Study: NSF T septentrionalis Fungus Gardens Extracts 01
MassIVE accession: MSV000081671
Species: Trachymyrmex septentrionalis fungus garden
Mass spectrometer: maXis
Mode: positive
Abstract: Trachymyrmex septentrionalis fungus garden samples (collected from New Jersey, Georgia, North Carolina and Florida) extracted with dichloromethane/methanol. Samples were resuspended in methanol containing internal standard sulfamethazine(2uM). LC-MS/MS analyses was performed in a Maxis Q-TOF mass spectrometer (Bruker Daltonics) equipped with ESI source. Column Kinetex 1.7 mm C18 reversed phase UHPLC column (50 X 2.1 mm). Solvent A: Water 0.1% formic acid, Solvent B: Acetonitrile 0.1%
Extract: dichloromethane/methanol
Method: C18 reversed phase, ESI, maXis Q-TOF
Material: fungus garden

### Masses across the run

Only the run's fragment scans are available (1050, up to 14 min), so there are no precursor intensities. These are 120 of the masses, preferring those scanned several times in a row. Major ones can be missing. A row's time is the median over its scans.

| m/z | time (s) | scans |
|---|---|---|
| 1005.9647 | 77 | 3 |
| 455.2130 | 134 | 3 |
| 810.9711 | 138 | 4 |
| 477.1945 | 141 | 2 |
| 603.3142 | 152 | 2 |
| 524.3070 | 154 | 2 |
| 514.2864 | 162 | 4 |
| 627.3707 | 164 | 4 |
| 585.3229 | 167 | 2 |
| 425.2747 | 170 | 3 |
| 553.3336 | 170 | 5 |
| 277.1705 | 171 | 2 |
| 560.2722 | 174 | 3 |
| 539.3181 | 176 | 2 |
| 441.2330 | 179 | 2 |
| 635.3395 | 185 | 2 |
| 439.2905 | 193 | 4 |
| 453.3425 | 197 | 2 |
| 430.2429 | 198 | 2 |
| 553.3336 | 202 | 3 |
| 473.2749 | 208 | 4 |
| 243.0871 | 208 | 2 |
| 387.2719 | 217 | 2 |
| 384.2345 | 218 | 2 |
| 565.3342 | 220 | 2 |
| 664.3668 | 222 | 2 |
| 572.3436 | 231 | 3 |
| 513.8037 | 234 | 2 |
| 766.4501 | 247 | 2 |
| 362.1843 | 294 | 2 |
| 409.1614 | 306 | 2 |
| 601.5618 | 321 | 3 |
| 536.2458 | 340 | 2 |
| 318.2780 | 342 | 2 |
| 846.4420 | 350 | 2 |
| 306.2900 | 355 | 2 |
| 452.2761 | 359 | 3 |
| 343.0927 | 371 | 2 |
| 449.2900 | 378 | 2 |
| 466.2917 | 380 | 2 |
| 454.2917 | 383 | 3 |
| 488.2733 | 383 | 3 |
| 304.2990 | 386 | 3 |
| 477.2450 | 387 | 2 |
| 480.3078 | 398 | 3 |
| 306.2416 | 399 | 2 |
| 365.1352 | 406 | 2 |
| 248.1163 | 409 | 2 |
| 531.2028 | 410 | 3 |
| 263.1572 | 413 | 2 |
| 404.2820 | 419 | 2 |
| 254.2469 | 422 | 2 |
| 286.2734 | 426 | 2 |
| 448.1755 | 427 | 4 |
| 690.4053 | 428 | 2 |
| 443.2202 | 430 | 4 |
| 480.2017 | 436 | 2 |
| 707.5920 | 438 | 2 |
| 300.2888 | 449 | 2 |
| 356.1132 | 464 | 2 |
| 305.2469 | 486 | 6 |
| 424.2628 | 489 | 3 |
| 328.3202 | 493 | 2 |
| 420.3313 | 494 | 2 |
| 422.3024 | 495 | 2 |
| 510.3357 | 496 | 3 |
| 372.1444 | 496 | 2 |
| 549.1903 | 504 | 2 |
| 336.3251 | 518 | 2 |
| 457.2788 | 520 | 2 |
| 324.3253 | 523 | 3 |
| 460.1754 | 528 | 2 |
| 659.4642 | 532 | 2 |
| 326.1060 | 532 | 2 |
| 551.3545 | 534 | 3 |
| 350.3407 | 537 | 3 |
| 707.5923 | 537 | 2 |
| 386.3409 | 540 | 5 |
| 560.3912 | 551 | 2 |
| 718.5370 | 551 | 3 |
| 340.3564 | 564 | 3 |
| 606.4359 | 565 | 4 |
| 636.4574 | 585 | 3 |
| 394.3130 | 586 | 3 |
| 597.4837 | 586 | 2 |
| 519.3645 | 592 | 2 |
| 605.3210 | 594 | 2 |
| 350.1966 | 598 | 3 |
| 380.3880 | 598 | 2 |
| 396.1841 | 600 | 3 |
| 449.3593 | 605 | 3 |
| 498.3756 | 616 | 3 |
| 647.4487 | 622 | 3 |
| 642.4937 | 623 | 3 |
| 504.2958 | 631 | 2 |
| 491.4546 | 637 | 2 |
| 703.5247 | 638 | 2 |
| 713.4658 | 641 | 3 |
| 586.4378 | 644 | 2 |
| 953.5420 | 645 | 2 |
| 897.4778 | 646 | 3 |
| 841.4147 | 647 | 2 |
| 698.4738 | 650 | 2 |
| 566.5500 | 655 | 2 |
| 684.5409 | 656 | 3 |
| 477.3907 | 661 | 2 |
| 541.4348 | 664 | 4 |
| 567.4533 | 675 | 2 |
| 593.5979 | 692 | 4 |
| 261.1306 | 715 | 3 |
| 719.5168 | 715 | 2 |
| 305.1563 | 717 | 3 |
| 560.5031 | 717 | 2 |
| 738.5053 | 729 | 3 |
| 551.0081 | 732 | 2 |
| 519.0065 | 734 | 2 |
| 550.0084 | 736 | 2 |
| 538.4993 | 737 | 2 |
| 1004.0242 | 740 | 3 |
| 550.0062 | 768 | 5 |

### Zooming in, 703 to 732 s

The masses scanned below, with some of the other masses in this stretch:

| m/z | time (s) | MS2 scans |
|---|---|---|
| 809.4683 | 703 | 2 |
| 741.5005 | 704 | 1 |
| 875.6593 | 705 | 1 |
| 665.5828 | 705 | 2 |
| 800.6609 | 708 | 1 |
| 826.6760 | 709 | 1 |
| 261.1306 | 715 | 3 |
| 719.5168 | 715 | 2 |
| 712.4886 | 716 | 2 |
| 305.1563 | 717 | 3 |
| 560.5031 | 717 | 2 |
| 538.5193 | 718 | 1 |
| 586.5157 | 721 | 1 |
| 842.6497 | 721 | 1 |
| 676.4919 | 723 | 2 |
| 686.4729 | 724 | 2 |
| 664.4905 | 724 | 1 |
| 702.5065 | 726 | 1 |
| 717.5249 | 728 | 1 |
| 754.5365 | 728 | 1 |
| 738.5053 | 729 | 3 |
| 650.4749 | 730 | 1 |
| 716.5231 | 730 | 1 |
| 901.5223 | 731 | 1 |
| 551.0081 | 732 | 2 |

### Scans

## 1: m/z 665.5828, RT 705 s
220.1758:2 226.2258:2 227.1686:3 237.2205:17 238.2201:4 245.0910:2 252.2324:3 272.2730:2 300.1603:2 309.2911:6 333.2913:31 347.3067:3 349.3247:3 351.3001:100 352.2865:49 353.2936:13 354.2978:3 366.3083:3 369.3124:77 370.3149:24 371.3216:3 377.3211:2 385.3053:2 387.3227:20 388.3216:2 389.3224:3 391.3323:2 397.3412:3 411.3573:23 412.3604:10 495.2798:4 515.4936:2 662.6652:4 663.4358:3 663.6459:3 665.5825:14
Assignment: Ion C40H77N2O5+, likely [M+H]+ of C40H76N2O5; structure open. Confidence 0.96.
Chance of each structure for C40H76N2O5 [M+H]+:
- 21% CCCCCCCCCCCCCC(CC(=O)NC(CCCN)C(=O)O)OC(=O)CCCCCCCCCC1CC1CCCCCC
- 18% CCCCCCCCCC=CCCCCCCCC(=O)OC(CCCCCCCC)CCCCCCC(=O)NC(CCCN)C(=O)O
- 61% something else
Annotated peaks:
- 237.2205 = C16H29O+
- 309.2911 = C19H37N2O+
- 333.2913 = C21H37N2O+
- 351.3001 = C21H39N2O2+
- 352.2865 = C24H36N2+•
- 353.2936 = C24H37N2+
- 369.3124 = C21H41N2O3+
- 387.3227 = C21H43N2O4+
- 411.3573 = C24H47N2O3+
- 665.5825 = C40H77N2O5+ precursor

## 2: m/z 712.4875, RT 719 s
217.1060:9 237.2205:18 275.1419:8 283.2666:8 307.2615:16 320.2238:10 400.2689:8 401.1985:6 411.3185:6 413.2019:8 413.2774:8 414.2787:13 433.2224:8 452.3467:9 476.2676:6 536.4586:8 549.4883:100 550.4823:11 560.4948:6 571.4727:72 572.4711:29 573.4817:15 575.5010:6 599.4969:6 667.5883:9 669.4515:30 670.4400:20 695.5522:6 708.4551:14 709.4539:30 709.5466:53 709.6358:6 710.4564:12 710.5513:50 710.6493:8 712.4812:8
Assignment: Ion C37H72NNaO8P+, likely [M+Na]+ of C37H72NO8P; structure open. Confidence 0.71.
Annotated peaks:
- 217.1060 = C10H17O5+
- 237.2205 = C16H29O+
- 275.1419 = C20H19O+
- 413.2774 = C21H43NaO4P+
- 549.4883 = C35H65O4+ loss of C2H7NNaO4P
- 575.5010 = C35H68NaO4+ loss of C2H4NO4P
- 670.4400 = C34H66NNaO8P+ loss of C3H6
- 712.4812 = C37H72NNaO8P+ precursor

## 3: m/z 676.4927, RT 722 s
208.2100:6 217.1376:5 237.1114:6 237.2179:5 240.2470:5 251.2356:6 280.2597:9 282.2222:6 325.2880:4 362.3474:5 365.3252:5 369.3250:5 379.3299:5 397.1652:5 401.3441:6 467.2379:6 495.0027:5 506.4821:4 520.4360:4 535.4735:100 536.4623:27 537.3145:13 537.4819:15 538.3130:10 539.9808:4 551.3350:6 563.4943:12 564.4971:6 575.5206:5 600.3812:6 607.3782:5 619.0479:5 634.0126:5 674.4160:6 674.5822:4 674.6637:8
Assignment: [M+H]+ of PE 31:1, C36H70NO8P (rule-based lipid annotation).
Annotated peaks:
- 237.1114 = C13H17O4+
- 251.2356 = C17H31O+
- 282.2222 = C20H28N+
- 325.2880 = C24H37+
- 520.4360 = C32H58NO4+
- 535.4735 = C34H63O4+ loss of C2H8NO4P
- 564.4971 = C35H66NO4+ loss of CH5O4P

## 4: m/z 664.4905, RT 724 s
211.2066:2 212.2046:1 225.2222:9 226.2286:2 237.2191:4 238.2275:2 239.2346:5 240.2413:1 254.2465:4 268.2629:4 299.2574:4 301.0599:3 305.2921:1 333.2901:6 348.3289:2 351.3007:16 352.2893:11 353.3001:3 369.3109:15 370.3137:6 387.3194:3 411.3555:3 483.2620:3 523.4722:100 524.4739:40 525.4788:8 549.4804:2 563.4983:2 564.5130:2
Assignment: Fragments are those of a phosphatidylethanolamine. Mass fits PE 30:0, C35H70NO8P, as [M+H]+.
Annotated peaks:
- 225.2222 = C15H29O+
- 254.2465 = C16H32NO+
- 299.2574 = C18H35O3+
- 351.3007 = C19H44O3P+
- 523.4722 = C33H63O4+ loss of C2H8NO4P

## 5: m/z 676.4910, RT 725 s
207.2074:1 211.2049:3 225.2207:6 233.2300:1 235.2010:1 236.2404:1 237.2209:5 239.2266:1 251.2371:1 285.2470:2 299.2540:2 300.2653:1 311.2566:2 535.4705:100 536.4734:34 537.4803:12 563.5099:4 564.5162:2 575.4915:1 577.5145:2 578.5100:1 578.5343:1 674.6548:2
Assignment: phosphatidylethanolamine; PE 31:1; C36H70NO8P; [M+H]+.
Annotated peaks:
- 225.2207 = C15H29O+
- 237.2209 = C16H29O+
- 535.4705 = C34H63O4+ loss of C2H8NO4P

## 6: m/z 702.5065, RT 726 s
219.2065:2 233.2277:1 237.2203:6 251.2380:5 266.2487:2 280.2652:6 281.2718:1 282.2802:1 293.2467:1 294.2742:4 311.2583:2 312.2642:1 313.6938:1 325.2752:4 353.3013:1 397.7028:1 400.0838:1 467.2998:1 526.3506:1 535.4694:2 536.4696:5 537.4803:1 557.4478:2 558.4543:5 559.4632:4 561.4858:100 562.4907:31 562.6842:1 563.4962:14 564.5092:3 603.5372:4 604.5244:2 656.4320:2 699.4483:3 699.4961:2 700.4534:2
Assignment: [M+H]+ of PE 33:2, C38H72NO8P (rule-based lipid annotation).
Annotated peaks:
- 237.2203 = C16H29O+
- 561.4858 = C36H65O4+ loss of C2H8NO4P

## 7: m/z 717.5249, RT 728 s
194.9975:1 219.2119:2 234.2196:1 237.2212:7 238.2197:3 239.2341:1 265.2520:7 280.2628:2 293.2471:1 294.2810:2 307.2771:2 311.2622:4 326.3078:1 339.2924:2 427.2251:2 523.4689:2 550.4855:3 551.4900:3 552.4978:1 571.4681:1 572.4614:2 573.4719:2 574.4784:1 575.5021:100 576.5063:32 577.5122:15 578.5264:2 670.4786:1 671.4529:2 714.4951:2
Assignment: Ion formula probably C39H75NO8P+. What was isolated is the M+1 isotope of that ion. Confidence 0.80.

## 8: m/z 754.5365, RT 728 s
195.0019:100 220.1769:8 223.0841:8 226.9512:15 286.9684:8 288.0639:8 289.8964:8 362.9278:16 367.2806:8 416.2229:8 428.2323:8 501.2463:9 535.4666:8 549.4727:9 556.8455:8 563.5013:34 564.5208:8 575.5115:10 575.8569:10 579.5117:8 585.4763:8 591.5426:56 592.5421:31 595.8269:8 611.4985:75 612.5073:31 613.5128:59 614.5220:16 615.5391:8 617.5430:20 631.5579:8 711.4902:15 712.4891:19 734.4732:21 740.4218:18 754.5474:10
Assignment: Ion formula probably C42H77NO8P+.

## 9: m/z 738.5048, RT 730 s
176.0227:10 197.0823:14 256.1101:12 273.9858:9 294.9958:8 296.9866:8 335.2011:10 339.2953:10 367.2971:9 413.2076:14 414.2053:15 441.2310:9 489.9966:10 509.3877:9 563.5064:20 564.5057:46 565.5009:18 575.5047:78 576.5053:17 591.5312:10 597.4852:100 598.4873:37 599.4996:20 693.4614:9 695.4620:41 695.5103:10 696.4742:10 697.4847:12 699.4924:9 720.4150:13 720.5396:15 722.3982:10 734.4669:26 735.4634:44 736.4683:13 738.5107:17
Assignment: Ion formula probably C39H74NNaO8P+. This scan alone may not settle the call. Confidence 0.69.
Annotated peaks:
- 335.2011 = C23H27O2+
- 414.2053 = C20H33NO6P+
- 575.5047 = C37H67O4+ loss of C2H7NNaO4P
- 599.4996 = C37H68NaO4+ loss of C2H6NO4P
- 695.4620 = C37H69NaO8P+ loss of C2H5N
- 738.5107 = C39H74NNaO8P+ precursor

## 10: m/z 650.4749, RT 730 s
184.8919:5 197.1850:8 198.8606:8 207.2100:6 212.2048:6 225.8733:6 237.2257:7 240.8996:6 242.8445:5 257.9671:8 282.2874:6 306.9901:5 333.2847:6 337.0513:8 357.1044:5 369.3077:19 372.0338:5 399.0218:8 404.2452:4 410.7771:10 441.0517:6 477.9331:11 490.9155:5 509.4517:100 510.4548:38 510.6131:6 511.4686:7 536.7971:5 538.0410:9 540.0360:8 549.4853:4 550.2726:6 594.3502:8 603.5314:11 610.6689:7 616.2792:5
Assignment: Composition C34H69NO8P+; not identified further.

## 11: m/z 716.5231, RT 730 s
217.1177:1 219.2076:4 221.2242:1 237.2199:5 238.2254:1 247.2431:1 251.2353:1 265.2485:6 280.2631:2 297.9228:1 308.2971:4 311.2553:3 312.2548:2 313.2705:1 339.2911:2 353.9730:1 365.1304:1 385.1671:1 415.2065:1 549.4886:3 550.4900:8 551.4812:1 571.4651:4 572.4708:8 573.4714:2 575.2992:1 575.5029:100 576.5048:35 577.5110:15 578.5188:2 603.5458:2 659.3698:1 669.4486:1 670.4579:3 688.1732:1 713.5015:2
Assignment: Lipid: PE 34:2 (C39H74NO8P, [M+H]+). Sum composition; the individual chains are not resolved.
Annotated peaks:
- 575.5029 = C37H67O4+ loss of C2H8NO4P

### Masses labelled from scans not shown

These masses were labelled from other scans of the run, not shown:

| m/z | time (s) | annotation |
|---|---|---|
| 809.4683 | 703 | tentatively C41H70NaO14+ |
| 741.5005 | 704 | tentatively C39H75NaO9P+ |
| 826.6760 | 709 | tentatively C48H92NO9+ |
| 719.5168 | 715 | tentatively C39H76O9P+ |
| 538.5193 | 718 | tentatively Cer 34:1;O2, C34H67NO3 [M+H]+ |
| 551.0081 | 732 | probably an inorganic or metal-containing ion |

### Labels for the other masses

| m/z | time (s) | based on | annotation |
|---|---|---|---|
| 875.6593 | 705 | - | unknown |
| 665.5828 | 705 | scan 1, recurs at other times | probably C40H76N2O5 [M+H]+ (perhaps background, or a peak's tail) |
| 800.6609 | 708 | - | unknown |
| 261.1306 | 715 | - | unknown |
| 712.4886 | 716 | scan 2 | probably C37H72NO8P [M+Na]+ |
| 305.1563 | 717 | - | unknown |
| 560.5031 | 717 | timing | probably [M+Na]+ of the molecule that gives 538.5193 (tentatively Cer 34:1;O2) |
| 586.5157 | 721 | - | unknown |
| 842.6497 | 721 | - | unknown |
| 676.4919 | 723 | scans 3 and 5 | PE 31:1, C36H70NO8P [M+H]+ |
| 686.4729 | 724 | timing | probably [M+Na]+ of the molecule that gives 664.4905 (PE 30:0) |
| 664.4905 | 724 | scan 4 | PE 30:0, C35H70NO8P [M+H]+ |
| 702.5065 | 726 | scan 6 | PE 33:2, C38H72NO8P [M+H]+ |
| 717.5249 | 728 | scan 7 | perhaps an isotope peak of C39H75NO8P+ |
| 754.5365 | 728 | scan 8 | tentatively C42H77NO8P+ |
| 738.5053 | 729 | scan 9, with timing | probably [M+Na]+ of the molecule that gives 716.5231 (PE 34:2) |
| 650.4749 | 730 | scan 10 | probably C34H69NO8P+ |
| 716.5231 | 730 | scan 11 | PE 34:2, C39H74NO8P [M+H]+ |
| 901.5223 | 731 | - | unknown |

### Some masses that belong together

- At 718 s, 2 masses probably come from one molecule, tentatively Cer 34:1;O2 (C34H67NO3): 538.5193 [M+H]+ and 560.5031 [M+Na]+.
- At 724 s, 2 masses probably come from one molecule, PE 30:0 (C35H70NO8P): 664.4905 [M+H]+ and 686.4729 [M+Na]+.
- At 730 s, 2 masses probably come from one molecule, PE 34:2 (C39H74NO8P): 716.5231 [M+H]+ and 738.5053 [M+Na]+.